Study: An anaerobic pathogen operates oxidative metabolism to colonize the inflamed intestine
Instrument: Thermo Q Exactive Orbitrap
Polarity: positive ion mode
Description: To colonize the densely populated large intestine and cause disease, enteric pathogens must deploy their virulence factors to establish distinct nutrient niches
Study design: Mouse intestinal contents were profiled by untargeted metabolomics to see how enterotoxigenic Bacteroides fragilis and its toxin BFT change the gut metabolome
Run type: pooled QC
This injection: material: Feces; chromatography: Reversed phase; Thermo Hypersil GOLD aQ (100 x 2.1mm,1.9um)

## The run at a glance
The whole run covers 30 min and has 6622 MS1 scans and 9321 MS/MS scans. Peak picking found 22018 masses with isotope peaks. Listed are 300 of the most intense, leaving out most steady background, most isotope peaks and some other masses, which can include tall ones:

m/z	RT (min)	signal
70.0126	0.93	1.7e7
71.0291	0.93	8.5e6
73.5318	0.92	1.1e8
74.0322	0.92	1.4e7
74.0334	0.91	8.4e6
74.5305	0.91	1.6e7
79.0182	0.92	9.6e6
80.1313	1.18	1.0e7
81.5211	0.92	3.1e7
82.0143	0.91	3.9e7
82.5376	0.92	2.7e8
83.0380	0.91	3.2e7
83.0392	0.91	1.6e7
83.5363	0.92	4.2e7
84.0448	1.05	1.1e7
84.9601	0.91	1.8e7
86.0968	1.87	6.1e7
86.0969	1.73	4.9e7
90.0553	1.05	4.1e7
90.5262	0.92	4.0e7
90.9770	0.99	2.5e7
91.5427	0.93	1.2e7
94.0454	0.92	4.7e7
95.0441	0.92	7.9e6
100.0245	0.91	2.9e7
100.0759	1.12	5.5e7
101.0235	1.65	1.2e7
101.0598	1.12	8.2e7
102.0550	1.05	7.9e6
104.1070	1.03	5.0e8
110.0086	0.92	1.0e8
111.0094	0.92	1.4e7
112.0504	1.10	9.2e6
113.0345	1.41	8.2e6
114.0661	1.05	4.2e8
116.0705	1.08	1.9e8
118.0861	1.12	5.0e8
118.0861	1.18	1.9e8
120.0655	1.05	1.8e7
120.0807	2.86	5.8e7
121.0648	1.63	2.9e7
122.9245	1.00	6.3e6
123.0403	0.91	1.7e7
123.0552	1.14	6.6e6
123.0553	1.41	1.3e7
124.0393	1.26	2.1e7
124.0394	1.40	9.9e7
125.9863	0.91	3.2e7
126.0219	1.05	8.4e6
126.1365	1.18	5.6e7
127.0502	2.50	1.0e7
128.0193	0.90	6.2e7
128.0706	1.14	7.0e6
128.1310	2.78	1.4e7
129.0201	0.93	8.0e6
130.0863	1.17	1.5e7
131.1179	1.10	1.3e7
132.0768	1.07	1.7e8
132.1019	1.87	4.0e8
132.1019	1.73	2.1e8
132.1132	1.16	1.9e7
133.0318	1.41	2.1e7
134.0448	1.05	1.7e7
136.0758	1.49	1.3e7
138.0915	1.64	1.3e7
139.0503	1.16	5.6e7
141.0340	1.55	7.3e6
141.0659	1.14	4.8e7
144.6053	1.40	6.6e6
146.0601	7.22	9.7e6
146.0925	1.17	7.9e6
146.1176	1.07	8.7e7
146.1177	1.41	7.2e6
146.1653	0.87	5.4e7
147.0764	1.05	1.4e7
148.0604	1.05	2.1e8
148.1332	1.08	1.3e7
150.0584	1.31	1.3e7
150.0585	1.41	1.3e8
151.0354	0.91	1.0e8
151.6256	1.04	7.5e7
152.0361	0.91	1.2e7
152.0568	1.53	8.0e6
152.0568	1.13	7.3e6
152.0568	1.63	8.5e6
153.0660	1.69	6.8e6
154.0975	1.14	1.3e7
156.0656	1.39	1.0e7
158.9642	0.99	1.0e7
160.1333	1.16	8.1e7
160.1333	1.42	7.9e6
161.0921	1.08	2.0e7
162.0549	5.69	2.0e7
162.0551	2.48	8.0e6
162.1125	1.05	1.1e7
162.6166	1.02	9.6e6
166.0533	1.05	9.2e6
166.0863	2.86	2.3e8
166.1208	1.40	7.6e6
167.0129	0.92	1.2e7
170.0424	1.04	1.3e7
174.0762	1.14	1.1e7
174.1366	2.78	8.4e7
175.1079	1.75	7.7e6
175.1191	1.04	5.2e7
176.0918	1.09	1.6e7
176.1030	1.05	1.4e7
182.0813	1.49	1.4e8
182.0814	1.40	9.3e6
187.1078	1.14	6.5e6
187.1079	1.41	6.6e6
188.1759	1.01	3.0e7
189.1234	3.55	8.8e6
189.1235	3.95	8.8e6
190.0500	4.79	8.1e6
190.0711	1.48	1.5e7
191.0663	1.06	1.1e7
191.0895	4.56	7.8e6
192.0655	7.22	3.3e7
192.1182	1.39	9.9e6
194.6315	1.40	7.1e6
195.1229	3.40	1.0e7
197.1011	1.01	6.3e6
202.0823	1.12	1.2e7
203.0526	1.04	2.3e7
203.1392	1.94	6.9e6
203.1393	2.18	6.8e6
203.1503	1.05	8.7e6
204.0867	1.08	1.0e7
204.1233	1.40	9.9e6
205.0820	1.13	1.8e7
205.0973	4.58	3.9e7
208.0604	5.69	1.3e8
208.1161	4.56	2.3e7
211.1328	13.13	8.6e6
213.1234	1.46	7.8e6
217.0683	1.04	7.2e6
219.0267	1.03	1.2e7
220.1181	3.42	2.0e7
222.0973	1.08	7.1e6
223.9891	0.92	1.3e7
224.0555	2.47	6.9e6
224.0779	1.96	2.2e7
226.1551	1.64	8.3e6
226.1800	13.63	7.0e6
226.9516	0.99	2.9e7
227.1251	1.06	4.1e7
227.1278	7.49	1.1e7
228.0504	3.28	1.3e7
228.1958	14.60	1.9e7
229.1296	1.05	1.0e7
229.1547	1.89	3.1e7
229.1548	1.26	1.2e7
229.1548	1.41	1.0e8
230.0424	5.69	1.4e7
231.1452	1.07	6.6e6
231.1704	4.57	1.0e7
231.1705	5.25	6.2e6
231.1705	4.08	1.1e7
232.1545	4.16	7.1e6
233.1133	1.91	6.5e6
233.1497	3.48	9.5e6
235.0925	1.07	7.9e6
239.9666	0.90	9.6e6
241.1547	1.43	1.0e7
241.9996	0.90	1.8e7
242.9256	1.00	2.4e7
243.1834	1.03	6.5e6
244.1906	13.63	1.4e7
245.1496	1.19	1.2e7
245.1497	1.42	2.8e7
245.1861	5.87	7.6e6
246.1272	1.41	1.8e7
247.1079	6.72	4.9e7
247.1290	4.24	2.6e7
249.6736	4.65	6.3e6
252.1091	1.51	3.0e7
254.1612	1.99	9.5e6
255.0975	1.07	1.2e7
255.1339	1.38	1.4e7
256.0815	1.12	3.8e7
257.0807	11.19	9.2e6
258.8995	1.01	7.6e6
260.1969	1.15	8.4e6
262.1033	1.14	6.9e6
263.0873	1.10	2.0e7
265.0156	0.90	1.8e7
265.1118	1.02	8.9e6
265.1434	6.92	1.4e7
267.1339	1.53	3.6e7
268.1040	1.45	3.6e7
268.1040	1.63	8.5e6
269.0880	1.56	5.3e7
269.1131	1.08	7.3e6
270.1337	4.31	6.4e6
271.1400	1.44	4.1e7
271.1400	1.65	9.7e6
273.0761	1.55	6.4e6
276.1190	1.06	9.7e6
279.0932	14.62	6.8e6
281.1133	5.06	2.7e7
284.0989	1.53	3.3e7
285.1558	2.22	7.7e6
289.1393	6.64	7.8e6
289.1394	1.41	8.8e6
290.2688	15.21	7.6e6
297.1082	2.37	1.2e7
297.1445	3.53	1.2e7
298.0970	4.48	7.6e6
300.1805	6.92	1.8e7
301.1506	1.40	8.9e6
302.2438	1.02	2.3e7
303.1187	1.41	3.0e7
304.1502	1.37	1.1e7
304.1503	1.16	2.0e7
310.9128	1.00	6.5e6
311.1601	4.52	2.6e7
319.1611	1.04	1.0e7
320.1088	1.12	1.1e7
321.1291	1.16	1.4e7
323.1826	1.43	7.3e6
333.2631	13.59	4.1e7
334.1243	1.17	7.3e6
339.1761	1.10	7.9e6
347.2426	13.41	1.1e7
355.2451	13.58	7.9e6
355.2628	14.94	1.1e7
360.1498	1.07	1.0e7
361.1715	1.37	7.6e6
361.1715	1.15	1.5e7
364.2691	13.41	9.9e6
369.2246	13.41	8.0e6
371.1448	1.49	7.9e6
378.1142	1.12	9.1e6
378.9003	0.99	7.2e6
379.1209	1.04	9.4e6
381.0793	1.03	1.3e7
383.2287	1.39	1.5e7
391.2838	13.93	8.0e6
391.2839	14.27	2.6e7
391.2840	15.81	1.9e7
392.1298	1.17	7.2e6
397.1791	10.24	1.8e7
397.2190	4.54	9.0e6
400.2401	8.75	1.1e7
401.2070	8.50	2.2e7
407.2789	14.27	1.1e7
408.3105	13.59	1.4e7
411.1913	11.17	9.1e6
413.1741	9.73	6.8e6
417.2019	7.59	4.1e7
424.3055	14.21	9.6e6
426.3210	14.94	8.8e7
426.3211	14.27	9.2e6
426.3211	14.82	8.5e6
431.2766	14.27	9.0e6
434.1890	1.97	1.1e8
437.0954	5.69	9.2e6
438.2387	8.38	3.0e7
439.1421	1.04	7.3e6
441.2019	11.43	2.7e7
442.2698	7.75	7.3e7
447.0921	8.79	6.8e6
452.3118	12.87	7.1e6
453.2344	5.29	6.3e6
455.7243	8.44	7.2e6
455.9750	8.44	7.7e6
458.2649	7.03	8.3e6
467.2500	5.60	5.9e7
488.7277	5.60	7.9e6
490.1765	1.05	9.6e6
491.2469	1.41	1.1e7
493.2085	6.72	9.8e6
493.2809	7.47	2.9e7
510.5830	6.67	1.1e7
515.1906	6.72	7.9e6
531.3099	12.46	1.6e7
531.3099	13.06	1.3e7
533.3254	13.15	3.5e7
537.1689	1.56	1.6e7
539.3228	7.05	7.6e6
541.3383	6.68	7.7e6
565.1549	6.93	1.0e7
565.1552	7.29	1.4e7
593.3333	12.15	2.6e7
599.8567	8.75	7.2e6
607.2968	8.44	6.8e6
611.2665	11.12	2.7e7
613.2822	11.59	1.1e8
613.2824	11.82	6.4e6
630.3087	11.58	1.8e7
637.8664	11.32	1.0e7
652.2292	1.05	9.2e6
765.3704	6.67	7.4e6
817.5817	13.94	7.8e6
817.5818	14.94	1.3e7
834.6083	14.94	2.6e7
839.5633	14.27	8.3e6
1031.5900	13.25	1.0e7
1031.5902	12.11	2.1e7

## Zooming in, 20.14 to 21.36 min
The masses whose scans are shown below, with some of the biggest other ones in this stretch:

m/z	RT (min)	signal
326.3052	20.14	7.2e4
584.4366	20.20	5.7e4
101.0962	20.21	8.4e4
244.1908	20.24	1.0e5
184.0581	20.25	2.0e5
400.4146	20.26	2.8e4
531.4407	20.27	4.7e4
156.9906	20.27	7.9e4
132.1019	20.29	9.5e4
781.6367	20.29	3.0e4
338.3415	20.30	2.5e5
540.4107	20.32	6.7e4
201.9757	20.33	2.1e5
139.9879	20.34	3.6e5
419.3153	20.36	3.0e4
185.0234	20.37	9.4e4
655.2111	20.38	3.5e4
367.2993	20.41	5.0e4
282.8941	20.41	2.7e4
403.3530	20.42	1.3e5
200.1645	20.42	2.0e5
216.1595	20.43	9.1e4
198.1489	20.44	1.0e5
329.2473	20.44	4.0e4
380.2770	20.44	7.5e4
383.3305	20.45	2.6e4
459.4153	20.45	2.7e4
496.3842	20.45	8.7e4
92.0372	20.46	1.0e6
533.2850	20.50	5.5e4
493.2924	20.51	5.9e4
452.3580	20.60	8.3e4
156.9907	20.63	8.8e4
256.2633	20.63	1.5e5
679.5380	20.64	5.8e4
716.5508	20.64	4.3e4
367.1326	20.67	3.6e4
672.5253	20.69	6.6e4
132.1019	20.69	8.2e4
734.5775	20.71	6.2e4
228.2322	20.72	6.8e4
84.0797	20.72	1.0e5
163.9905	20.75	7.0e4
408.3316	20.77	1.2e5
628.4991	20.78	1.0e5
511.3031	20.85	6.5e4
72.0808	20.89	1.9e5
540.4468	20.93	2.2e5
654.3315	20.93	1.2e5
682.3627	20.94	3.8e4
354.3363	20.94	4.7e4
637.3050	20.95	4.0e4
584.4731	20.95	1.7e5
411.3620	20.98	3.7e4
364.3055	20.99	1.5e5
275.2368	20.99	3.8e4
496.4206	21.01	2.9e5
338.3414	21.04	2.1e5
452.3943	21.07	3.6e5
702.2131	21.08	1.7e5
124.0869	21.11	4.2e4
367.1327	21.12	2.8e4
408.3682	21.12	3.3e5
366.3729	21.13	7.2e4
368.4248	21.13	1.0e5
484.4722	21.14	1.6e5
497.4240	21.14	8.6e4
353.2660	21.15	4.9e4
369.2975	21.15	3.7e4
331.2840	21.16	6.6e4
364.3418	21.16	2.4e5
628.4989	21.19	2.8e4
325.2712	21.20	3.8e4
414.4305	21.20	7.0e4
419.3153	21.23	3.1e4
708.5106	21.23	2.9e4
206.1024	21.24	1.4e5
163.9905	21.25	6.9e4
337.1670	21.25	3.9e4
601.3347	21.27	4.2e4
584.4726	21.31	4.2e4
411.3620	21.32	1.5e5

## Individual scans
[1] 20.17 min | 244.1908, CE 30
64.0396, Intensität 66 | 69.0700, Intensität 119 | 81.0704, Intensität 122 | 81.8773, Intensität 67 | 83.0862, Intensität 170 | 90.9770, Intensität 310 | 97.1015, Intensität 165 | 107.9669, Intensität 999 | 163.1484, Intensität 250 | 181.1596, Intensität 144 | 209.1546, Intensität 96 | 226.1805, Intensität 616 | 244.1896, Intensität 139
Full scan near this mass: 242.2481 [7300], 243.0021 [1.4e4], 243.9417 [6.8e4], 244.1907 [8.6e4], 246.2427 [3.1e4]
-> Likely formula C13H25NO3 ([M+H]+, ion C13H26NO3+). (p = 0.92).
Candidates for C13H25NO3 [M+H]+, with the chance of each:
  13-amino-13-oxotridecanoic acid, NC(=O)CCCCCCCCCCCC(=O)O (in silico), p=0.12
  not listed, p=0.88
Fragment ions:
  64.0396 = CH6NO2+
  69.0700 = C5H9+
  81.0704 = C6H9+
  83.0862 = C6H11+
  97.1015 = C7H13+
  163.1484 = C12H19+
  181.1596 = C12H21O+ (CH5NO2 lost)
  209.1546 = C13H21O2+ (H2O + NH3 lost)
  226.1805 = C13H24NO2+ (H2O lost)
  244.1896 = C13H26NO3+ precursor

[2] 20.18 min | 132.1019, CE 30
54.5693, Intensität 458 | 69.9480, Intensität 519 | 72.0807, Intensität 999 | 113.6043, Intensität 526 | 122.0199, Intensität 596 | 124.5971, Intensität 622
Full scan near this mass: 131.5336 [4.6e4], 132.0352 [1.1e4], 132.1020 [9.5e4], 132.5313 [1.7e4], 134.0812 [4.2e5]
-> Ion formula C6H14NO2+; adduct and structure open. Much of the strong signal is not assigned to this ion.

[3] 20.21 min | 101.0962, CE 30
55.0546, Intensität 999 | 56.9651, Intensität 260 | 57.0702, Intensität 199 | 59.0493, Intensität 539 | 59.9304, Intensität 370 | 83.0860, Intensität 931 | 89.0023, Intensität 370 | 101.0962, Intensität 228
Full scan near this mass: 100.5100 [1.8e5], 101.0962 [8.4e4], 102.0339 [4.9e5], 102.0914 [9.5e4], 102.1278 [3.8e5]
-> Likely formula C6H12O ([M+H]+, ion C6H13O+). (p = 0.90) The spectrum may be mixed.
Candidates for C6H12O [M+H]+, with the chance of each:
  Methyl isobutyl ketone, CC(=O)CC(C)C, p=0.34
  3-Hexen-1-ol, CCC=CCCO, p=0.03
  Ethyl isopropyl ketone, CCC(=O)C(C)C, p=0.03
  not listed, p=0.60
Fragment ions:
  55.0546 = C4H7+ (C2H6O lost)
  57.0702 = C4H9+ (C2H4O lost)
  59.0493 = C3H7O+ (C3H6 lost)
  83.0860 = C6H11+ (H2O lost)
  101.0962 = C6H13O+ precursor

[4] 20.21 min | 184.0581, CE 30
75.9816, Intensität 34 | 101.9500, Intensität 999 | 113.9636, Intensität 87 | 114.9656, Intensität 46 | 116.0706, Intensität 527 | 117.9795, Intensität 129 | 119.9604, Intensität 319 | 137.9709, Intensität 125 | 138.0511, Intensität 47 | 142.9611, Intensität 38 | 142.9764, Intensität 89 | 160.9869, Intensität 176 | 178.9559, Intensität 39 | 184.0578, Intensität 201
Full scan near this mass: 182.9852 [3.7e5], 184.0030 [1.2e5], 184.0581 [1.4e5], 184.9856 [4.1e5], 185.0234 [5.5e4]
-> Reads as inorganic or metal-containing ion. (p = 0.80)

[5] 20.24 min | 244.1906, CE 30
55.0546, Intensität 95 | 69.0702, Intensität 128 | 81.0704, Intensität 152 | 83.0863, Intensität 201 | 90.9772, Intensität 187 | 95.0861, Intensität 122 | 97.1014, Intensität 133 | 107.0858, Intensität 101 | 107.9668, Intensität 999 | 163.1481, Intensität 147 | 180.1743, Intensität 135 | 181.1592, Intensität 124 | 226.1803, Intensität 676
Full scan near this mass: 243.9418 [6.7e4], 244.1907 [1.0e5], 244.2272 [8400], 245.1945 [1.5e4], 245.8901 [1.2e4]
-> Likely formula C13H25NO3 ([M+H]+, ion C13H26NO3+). (p = 0.94).
Candidates for C13H25NO3 [M+H]+, with the chance of each:
  13-amino-13-oxotridecanoic acid, NC(=O)CCCCCCCCCCCC(=O)O (in silico), p=0.12
  not listed, p=0.88
Fragment ions:
  55.0546 = C4H7+
  69.0702 = C5H9+
  81.0704 = C6H9+
  83.0863 = C6H11+
  95.0861 = C7H11+
  97.1014 = C7H13+
  107.0858 = C8H11+
  163.1481 = C12H19+
  180.1743 = C12H22N+ (CH2O2 + H2O lost)
  181.1592 = C12H21O+ (CH5NO2 lost)
  226.1803 = C13H24NO2+ (H2O lost)

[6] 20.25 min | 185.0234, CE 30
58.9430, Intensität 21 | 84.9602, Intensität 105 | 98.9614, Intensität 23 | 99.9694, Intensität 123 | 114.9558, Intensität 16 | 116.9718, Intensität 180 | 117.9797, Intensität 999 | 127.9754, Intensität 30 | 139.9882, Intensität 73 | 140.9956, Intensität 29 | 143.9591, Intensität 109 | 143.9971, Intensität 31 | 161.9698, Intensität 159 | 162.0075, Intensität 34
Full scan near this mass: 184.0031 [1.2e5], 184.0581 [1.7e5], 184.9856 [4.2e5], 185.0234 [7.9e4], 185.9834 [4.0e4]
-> Reads as inorganic or metal-containing ion. (p = 0.80) The spectrum may be mixed.

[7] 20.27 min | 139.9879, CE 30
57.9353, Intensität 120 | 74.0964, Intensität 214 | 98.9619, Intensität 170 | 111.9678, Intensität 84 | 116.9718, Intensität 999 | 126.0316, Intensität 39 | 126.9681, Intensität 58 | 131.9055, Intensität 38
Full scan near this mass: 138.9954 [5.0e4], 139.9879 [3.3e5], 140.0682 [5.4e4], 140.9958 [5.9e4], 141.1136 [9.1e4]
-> Reads as inorganic or metal-containing ion. A better scan would help confirm this. (p = 0.78)

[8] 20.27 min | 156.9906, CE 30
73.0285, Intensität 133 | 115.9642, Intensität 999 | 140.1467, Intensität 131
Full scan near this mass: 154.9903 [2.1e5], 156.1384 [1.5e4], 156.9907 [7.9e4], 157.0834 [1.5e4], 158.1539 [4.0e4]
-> Reads as inorganic or metal-containing ion. A better scan would help confirm this. (p = 0.78)

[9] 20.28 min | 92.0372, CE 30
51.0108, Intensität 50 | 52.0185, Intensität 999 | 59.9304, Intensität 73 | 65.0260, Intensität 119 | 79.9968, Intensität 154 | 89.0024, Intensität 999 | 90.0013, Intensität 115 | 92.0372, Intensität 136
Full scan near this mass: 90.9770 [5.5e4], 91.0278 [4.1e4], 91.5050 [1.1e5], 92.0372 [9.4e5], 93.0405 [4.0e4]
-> Mass differences fit HCN to 65.0260. By mass alone: 52.0185 C3H2N+.

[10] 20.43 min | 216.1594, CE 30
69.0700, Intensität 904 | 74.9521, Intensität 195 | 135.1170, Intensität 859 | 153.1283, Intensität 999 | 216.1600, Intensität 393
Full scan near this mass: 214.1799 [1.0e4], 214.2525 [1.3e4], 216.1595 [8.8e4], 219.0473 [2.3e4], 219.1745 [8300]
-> Ion formula C11H22NO3+; adduct and structure open. (p = 0.99).
Fragment ions:
  69.0700 = C5H9+
  135.1170 = C10H15+
  153.1283 = C10H17O+ (CH5NO2 lost)
  216.1600 = C11H22NO3+ precursor

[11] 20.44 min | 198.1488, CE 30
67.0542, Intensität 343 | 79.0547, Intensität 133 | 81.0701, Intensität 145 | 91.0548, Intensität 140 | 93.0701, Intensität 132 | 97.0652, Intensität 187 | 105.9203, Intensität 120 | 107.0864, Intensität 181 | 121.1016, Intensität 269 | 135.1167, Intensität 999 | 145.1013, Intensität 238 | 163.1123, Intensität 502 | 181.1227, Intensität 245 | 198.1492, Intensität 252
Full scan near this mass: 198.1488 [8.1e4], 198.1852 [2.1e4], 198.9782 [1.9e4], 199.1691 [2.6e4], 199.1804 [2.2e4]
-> Ion formula C11H20NO2+; adduct and structure open. (p = 1.00).
Fragment ions:
  67.0542 = C5H7+
  79.0547 = C6H7+
  81.0701 = C6H9+
  91.0548 = C7H7+
  93.0701 = C7H9+
  97.0652 = C6H9O+
  107.0864 = C8H11+ (C3H9NO2 lost)
  121.1016 = C9H13+ (C2H7NO2 lost)
  135.1167 = C10H15+ (CH5NO2 lost)
  145.1013 = C11H13+ (2 H2O + NH3 lost)
  163.1123 = C11H15O+ (H2O + NH3 lost)
  181.1227 = C11H17O2+ (NH3 lost)
  198.1492 = C11H20NO2+ precursor

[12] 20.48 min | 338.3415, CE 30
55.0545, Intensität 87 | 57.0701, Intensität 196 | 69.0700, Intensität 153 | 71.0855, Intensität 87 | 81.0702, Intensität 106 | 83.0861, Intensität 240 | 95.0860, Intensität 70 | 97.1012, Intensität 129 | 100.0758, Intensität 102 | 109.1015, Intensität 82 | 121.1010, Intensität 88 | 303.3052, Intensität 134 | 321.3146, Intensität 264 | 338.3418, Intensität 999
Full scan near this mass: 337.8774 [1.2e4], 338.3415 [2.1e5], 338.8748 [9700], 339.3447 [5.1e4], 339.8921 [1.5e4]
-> FA 22:1 amide, C22H43NO, [M+H]+ (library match). (fatty acid amide).
Fragment ions:
  55.0545 = C4H7+
  57.0701 = C4H9+
  69.0700 = C5H9+
  71.0855 = C5H11+
  81.0702 = C6H9+
  83.0861 = C6H11+
  95.0860 = C7H11+
  97.1012 = C7H13+
  100.0758 = C5H10NO+
  109.1015 = C8H13+
  121.1010 = C9H13+
  303.3052 = C22H39+ (H2O + NH3 lost)
  321.3146 = C22H41O+ (NH3 lost)
  338.3418 = C22H44NO+ precursor

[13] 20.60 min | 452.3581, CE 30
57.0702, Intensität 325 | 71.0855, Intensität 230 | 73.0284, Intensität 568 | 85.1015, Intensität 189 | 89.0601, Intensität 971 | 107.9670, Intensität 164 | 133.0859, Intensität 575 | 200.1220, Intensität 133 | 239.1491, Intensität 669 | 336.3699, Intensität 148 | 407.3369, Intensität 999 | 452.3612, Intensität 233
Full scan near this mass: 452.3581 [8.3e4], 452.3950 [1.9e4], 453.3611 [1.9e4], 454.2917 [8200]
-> Tentative composition C23H50NO7+. (p = 0.87). Class: Carboxylic acids and derivatives.
Fragment ions:
  57.0702 = C4H9+
  71.0855 = C5H11+
  73.0284 = C3H5O2+
  85.1015 = C6H13+
  89.0601 = C4H9O2+
  133.0859 = C6H13O3+
  239.1491 = C10H23O6+
  407.3369 = C22H47O6+ (CH3NO lost)
  452.3612 = C23H50NO7+ precursor

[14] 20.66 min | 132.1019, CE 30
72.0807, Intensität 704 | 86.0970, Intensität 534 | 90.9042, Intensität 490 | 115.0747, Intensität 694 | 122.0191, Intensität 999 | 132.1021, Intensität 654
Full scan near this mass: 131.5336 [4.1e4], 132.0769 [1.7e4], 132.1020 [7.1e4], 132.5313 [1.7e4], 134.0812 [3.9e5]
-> Likely formula C6H13NO2 ([M+H]+, ion C6H14NO2+). (p = 0.72) The spectrum may be mixed.
Candidates for C6H13NO2 [M+H]+, with the chance of each:
  1-(ethylamino)ethyl acetate, CCNC(C)OC(C)=O, p=0.14
  3-Aminocaproic acid, CCCC(N)CC(=O)O, p=0.06
  (2-amino-2-methylpropyl) acetate, CC(=O)OCC(C)(C)N, p=0.05
  Valine methyl ester, COC(=O)C(N)C(C)C, p=0.03
  not listed, p=0.72
Fragment ions:
  72.0807 = C4H10N+ (C2H4O2 lost)
  86.0970 = C5H12N+ (CH2O2 lost)
  115.0747 = C6H11O2+ (NH3 lost)
  132.1021 = C6H14NO2+ precursor

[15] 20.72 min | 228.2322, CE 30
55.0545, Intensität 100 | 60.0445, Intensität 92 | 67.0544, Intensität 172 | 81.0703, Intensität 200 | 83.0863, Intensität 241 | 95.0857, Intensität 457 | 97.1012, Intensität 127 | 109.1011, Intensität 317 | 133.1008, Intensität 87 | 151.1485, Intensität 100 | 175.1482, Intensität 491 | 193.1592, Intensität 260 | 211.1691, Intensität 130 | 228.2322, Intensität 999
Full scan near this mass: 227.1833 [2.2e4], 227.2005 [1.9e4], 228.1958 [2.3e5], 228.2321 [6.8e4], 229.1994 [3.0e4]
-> Likely formula C14H29NO ([M+H]+, ion C14H30NO+). (p = 0.95) The spectrum may be mixed.
Candidates for C14H29NO [M+H]+, with the chance of each:
  2-aminotetradec-3-en-1-ol, CCCCCCCCCCC=CC(N)CO, p=0.27
  not listed, p=0.73
Fragment ions:
  55.0545 = C4H7+
  60.0445 = C2H6NO+
  67.0544 = C5H7+
  81.0703 = C6H9+
  83.0863 = C6H11+
  95.0857 = C7H11+
  97.1012 = C7H13+
  109.1011 = C8H13+
  151.1485 = C11H19+
  228.2322 = C14H30NO+ precursor

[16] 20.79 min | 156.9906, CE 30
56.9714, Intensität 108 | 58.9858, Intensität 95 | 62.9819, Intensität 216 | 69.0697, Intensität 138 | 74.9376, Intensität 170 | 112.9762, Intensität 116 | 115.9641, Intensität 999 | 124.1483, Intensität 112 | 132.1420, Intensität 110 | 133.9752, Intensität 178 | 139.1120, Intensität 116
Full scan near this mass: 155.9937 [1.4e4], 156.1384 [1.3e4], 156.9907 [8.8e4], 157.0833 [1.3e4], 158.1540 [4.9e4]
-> Reads as inorganic or metal-containing ion. (p = 0.80)

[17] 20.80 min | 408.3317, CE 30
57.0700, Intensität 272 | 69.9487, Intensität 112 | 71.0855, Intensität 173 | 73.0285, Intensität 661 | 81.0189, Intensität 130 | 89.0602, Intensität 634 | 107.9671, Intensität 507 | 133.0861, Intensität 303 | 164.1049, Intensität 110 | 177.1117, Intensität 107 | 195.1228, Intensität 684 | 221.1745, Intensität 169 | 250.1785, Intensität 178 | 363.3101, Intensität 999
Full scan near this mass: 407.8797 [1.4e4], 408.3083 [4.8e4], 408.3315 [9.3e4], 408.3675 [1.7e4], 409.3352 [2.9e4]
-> [M+NH4]+ of C21H42O6; a weak lead is 2-[2-[2-(2-dodecoxyethoxy)ethoxy]ethoxy]ethyl formate, CCCCCCCCCCCCOCCOCCOCCOCCOC=O or something close to it. A better scan would help confirm this. (p = 0.64).
Fragment ions:
  57.0700 = C4H9+
  71.0855 = C5H11+
  73.0285 = C3H5O2+
  195.1228 = C8H19O5+
  221.1745 = C11H25O4+
  363.3101 = C20H43O5+ (CH3NO lost)

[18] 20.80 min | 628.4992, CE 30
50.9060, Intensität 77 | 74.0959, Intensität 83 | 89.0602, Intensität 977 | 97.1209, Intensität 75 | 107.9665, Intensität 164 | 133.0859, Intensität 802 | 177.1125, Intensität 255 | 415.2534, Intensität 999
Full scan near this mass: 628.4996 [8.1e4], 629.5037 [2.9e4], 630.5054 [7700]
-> [M+NH4]+ of C32H66O10; a weak lead is CCCCCCCCCCCCCCOCCOCCOCCOCCOCCOCCOCCOCCOCCO or something close to it. (p = 0.64). Class: Organooxygen compounds.
Fragment ions:
  89.0602 = C4H9O2+
  133.0859 = C6H13O3+
  177.1125 = C8H17O4+
  415.2534 = C18H39O10+

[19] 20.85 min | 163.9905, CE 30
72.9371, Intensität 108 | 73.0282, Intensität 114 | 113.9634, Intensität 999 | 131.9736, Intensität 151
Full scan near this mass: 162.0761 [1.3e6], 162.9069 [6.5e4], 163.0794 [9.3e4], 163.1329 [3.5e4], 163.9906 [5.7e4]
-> Reads as inorganic or metal-containing ion. (p = 0.80)

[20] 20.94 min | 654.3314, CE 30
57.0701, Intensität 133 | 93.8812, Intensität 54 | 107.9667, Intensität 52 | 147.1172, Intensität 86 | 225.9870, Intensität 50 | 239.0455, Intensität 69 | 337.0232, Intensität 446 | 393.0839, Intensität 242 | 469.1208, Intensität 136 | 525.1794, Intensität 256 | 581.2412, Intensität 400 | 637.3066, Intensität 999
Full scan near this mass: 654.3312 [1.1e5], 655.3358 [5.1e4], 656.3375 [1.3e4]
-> Tentative composition C33H54NO8P2+. (p = 0.79).
Candidates for C33H50O8P2 [M+NH4]+, with the chance of each:
  CC(C)(C)c1ccc(OP2(=O)OCC3(CO2)COP(=O)(Oc2ccc(C(C)(C)C)cc2C(C)(C)C)OC3)c(C(C)(C)C)c1, p=0.51
  not listed, p=0.49
Fragment ions:
  57.0701 = C4H9+
  147.1172 = C11H15+
  225.9870 = CH10NO8P2+
  239.0455 = C4H17O7P2+
  337.0232 = C11H15O8P2+
  525.1794 = C25H35O8P2+
  637.3066 = C33H51O8P2+ (NH3 lost)

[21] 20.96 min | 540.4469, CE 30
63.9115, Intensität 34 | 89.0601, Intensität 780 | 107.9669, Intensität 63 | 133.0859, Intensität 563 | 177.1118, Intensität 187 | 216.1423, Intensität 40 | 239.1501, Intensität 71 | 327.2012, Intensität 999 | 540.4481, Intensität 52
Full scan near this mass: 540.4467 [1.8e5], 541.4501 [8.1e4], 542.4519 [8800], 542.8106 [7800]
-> [M+NH4]+ of C28H58O8; a weak lead is CCCCCCCCCCCCCCOCCOCCOCCOCCOCCOCCOCCO or something close to it. (p = 0.60). Class: Organooxygen compounds.
Fragment ions:
  239.1501 = C10H23O6+
  327.2012 = C14H31O8+
  540.4481 = C28H62NO8+ precursor

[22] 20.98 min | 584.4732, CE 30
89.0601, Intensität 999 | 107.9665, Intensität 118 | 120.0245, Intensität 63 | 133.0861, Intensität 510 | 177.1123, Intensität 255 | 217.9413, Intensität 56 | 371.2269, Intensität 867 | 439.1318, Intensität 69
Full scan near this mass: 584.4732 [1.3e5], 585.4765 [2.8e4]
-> [M+NH4]+ of C30H62O9; a weak lead is CCCCCCCCCCCCCCOCCOCCOCCOCCOCCOCCOCCOCCO or something close to it. (p = 0.59). Class: Organooxygen compounds.
Fragment ions:
  89.0601 = C4H9O2+
  133.0861 = C6H13O3+
  177.1123 = C8H17O4+
  371.2269 = C16H35O9+

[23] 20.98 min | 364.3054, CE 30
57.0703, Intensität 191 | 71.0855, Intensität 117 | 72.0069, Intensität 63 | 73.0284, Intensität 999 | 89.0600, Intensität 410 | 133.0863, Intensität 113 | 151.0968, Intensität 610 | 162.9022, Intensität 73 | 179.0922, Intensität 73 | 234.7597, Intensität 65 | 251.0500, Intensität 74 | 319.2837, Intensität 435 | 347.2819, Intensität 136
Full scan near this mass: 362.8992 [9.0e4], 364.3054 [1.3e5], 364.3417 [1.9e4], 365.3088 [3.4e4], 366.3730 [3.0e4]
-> Likely 2-[2-(2-dodecoxyethoxy)ethoxy]ethyl formate, CCCCCCCCCCCCOCCOCCOCCOC=O or a close isomer (C19H38O5, [M+NH4]+). (p = 0.71). Class: Carboxylic acids and derivatives.
Fragment ions:
  57.0703 = C4H9+
  71.0855 = C5H11+
  73.0284 = C3H5O2+
  151.0968 = C6H15O4+
  179.0922 = C7H15O5+
  319.2837 = C18H39O4+ (CH3NO lost)

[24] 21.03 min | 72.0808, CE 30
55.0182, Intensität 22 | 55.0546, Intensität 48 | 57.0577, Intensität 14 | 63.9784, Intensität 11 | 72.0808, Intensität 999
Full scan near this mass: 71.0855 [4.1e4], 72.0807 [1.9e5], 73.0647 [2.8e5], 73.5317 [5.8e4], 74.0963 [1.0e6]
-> Ion formula C4H10N+; adduct and structure open. (p = 1.00).
Fragment ions:
  55.0546 = C4H7+ (NH3 lost)
  72.0808 = C4H10N+ precursor

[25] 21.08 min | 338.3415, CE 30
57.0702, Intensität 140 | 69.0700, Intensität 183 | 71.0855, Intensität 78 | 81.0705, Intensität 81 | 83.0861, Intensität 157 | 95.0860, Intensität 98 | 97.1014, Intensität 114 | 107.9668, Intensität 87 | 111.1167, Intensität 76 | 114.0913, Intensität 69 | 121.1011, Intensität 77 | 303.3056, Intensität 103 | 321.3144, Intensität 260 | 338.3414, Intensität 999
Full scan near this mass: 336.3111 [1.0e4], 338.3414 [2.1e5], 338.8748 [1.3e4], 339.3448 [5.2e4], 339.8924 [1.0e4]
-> Tentatively the lipid FA 22:1 amide (C22H43NO, [M+H]+). (p = 0.56).
Fragment ions:
  57.0702 = C4H9+
  69.0700 = C5H9+
  71.0855 = C5H11+
  81.0705 = C6H9+
  83.0861 = C6H11+
  95.0860 = C7H11+
  97.1014 = C7H13+
  111.1167 = C8H15+
  114.0913 = C6H12NO+
  121.1011 = C9H13+
  303.3056 = C22H39+ (H2O + NH3 lost)
  321.3144 = C22H41O+ (NH3 lost)
  338.3414 = C22H44NO+ precursor

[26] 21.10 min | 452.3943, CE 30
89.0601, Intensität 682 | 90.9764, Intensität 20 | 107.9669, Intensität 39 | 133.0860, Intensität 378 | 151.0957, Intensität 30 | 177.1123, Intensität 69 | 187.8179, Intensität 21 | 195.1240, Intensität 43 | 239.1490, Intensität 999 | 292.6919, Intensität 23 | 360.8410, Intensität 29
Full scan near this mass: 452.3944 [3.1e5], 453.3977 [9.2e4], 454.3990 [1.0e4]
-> Likely CCCCCCCCCCCCCCOCCOCCOCCOCCOCCO or a close isomer (C24H50O6, [M+NH4]+). (p = 0.74). Class: Organooxygen compounds.
Fragment ions:
  239.1490 = C10H23O6+

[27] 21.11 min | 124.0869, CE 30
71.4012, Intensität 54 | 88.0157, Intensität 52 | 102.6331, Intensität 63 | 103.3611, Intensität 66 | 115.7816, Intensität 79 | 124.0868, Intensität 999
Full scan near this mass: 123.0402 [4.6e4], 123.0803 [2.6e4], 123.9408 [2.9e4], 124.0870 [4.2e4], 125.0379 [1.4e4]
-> Tentative composition C6H10N3+. Another ion of the same compound would help confirm this.

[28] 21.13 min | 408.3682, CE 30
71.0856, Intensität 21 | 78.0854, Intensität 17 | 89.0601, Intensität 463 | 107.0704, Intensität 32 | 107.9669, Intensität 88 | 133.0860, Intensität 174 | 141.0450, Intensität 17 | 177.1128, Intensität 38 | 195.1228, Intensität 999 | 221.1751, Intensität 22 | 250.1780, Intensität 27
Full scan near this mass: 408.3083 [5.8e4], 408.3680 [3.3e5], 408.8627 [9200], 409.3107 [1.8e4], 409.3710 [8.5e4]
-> Likely formula C22H46O5 ([M+NH4]+, ion C22H50NO5+). (p = 0.84). Class: Organooxygen compounds.
Candidates for C22H46O5 [M+NH4]+, with the chance of each:
  2-[2-[2-(2-tetradecoxyethoxy)ethoxy]ethoxy]ethanol, CCCCCCCCCCCCCCOCCOCCOCCOCCO, p=0.30
  CCCCCCCCCCCCC(C)OCCOCCOCCOCCO (in silico), p=0.03
  not listed, p=0.67
Fragment ions:
  195.1228 = C8H19O5+

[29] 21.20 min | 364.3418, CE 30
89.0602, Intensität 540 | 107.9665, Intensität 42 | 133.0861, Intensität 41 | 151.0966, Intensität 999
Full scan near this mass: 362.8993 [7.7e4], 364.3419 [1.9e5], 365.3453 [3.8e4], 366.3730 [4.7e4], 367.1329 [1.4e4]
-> [M+NH4]+ of C20H42O4; a weak lead is 2-[2-(2-tetradecoxyethoxy)ethoxy]ethanol, CCCCCCCCCCCCCCOCCOCCOCCO or something close to it. (p = 0.51). Class: Organooxygen compounds.
Fragment ions:
  151.0966 = C6H15O4+

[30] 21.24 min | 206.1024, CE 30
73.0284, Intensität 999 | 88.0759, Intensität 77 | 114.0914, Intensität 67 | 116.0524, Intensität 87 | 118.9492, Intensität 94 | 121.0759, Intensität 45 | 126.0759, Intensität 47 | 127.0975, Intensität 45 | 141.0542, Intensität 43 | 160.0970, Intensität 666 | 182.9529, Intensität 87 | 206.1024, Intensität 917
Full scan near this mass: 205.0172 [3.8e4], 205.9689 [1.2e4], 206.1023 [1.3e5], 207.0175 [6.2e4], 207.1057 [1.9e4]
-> Likely formula C8H15NO5 ([M+H]+, ion C8H16NO5+). (p = 0.87). Class: Carboxylic acids and derivatives.
Candidates for C8H15NO5 [M+H]+, with the chance of each:
  O=COCCN(CCO)CCOC=O (in silico), p=0.12
  not listed, p=0.88
Fragment ions:
  73.0284 = C3H5O2+
  88.0759 = C4H10NO+
  114.0914 = C6H12NO+ (C2H4O4 lost)
  141.0542 = C7H9O3+
  160.0970 = C7H14NO3+ (CH2O2 lost)
  206.1024 = C8H16NO5+ precursor

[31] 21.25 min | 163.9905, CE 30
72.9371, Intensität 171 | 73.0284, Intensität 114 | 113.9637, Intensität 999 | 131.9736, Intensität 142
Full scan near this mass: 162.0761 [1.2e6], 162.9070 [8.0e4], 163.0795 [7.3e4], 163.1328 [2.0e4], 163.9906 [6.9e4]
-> Reads as inorganic or metal-containing ion. (p = 0.80)

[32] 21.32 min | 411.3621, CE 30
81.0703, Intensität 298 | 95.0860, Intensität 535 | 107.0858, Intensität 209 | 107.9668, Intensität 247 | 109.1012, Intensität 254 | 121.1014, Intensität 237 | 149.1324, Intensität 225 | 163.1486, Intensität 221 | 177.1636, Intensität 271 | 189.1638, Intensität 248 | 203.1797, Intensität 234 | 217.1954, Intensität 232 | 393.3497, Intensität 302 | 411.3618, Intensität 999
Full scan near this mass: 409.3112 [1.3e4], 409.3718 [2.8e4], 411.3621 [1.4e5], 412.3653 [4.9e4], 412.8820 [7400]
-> Ion formula C29H47O+; adduct and structure open. (p = 1.00).
Fragment ions:
  81.0703 = C6H9+
  95.0860 = C7H11+
  107.0858 = C8H11+
  109.1012 = C8H13+
  121.1014 = C9H13+
  149.1324 = C11H17+
  163.1486 = C12H19+
  177.1636 = C13H21+
  189.1638 = C14H21+
  203.1797 = C15H23+
  217.1954 = C16H25+
  411.3618 = C29H47O+ precursor

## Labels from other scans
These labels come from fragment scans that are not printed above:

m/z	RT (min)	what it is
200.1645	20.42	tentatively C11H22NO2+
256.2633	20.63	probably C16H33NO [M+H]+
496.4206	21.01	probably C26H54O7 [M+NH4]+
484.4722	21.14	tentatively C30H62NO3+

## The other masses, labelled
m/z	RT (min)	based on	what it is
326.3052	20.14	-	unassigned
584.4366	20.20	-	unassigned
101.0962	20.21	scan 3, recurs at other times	probably C6H12O [M+H]+ (the spectrum may be mixed) (perhaps background, or a peak's tail)
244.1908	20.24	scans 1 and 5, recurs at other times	probably C13H25NO3 [M+H]+ (perhaps background, or a peak's tail)
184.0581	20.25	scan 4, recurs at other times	probably an inorganic or metal-containing ion (perhaps background, or a peak's tail)
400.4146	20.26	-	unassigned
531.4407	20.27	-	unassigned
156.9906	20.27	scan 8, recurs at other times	probably an inorganic or metal-containing ion (perhaps background, or a peak's tail)
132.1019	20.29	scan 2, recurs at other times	probably C6H14NO2+ (the spectrum may be mixed) (perhaps background, or a peak's tail)
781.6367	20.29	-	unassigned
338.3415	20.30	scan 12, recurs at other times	putatively FA 22:1 amide, C22H43NO [M+H]+, usually a lab contaminant (perhaps background, or a peak's tail)
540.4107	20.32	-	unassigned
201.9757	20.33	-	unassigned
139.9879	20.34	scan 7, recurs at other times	probably an inorganic or metal-containing ion (perhaps background, or a peak's tail)
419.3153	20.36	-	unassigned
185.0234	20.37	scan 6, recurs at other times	probably an inorganic or metal-containing ion (perhaps background, or a peak's tail)
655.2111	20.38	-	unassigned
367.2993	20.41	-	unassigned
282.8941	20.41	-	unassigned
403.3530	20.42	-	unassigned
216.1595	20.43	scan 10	C11H22NO3+
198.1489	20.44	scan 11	C11H20NO2+
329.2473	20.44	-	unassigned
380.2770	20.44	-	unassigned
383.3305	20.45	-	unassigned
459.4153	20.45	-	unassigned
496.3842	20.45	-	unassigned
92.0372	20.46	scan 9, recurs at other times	unassigned (perhaps background, or a peak's tail)
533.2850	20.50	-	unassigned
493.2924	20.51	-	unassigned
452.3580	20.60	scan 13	tentatively C23H50NO7+
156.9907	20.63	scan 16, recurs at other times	probably an inorganic or metal-containing ion (perhaps background, or a peak's tail)
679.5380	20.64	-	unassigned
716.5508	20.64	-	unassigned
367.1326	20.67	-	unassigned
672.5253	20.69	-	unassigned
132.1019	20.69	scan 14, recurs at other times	probably C6H13NO2 [M+H]+ (the spectrum may be mixed) (perhaps background, or a peak's tail)
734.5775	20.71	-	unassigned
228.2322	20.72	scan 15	probably C14H29NO [M+H]+ (the spectrum may be mixed)
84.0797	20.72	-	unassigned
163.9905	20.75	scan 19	probably an inorganic or metal-containing ion
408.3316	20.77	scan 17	tentatively 2-[2-[2-(2-dodecoxyethoxy)ethoxy]ethoxy]ethyl formate or an isomer, C21H42O6 [M+NH4]+, usually a lab contaminant
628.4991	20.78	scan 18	tentatively CCCCCCCCCCCCCCOCCOCCOCCOCCOCCOCCOCCOCCOCCO or an isomer, C32H66O10 [M+NH4]+, usually a lab contaminant
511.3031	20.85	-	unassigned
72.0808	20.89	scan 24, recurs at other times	C4H10N+ (perhaps background, or a peak's tail)
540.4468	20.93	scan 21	tentatively CCCCCCCCCCCCCCOCCOCCOCCOCCOCCOCCOCCO or an isomer, C28H58O8 [M+NH4]+, usually a lab contaminant
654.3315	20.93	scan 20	tentatively C33H54NO8P2+
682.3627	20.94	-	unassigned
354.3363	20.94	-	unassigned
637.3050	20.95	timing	probably an in-source fragment of the molecule that gives 654.3315 (tentatively C33H54NO8P2+)
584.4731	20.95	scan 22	tentatively CCCCCCCCCCCCCCOCCOCCOCCOCCOCCOCCOCCOCCO or an isomer, C30H62O9 [M+NH4]+, usually a lab contaminant
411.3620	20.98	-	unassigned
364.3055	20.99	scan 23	likely 2-[2-(2-dodecoxyethoxy)ethoxy]ethyl formate or an isomer, C19H38O5 [M+NH4]+, usually a lab contaminant
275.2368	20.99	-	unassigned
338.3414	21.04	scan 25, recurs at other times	tentatively FA 22:1 amide, C22H43NO [M+H]+, usually a lab contaminant (perhaps background, or a peak's tail)
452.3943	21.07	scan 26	likely CCCCCCCCCCCCCCOCCOCCOCCOCCOCCO or an isomer, C24H50O6 [M+NH4]+, usually a lab contaminant
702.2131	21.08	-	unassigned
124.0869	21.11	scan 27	tentatively C6H10N3+
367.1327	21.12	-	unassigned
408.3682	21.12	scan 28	probably C22H46O5 [M+NH4]+
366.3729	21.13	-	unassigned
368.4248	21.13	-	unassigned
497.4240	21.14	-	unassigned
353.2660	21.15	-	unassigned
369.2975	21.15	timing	probably [M+Na]+ of the molecule that gives 364.3418 (tentatively 2-[2-(2-tetradecoxyethoxy)ethoxy]ethanol or an isomer), usually a lab contaminant
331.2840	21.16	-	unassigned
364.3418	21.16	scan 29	tentatively 2-[2-(2-tetradecoxyethoxy)ethoxy]ethanol or an isomer, C20H42O4 [M+NH4]+, usually a lab contaminant
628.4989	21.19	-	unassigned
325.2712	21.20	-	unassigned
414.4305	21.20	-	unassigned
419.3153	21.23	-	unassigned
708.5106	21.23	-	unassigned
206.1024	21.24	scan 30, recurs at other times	probably C8H15NO5 [M+H]+ (perhaps background, or a peak's tail)
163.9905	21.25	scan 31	probably an inorganic or metal-containing ion
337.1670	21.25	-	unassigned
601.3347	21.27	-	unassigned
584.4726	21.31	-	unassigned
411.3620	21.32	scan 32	C29H47O+

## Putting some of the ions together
- At 21.16 min, 2 masses probably come from one molecule, tentatively 2-[2-(2-tetradecoxyethoxy)ethoxy]ethanol or an isomer (C20H42O4), usually a lab contaminant: 364.3418 [M+NH4]+ and 369.2975 [M+Na]+.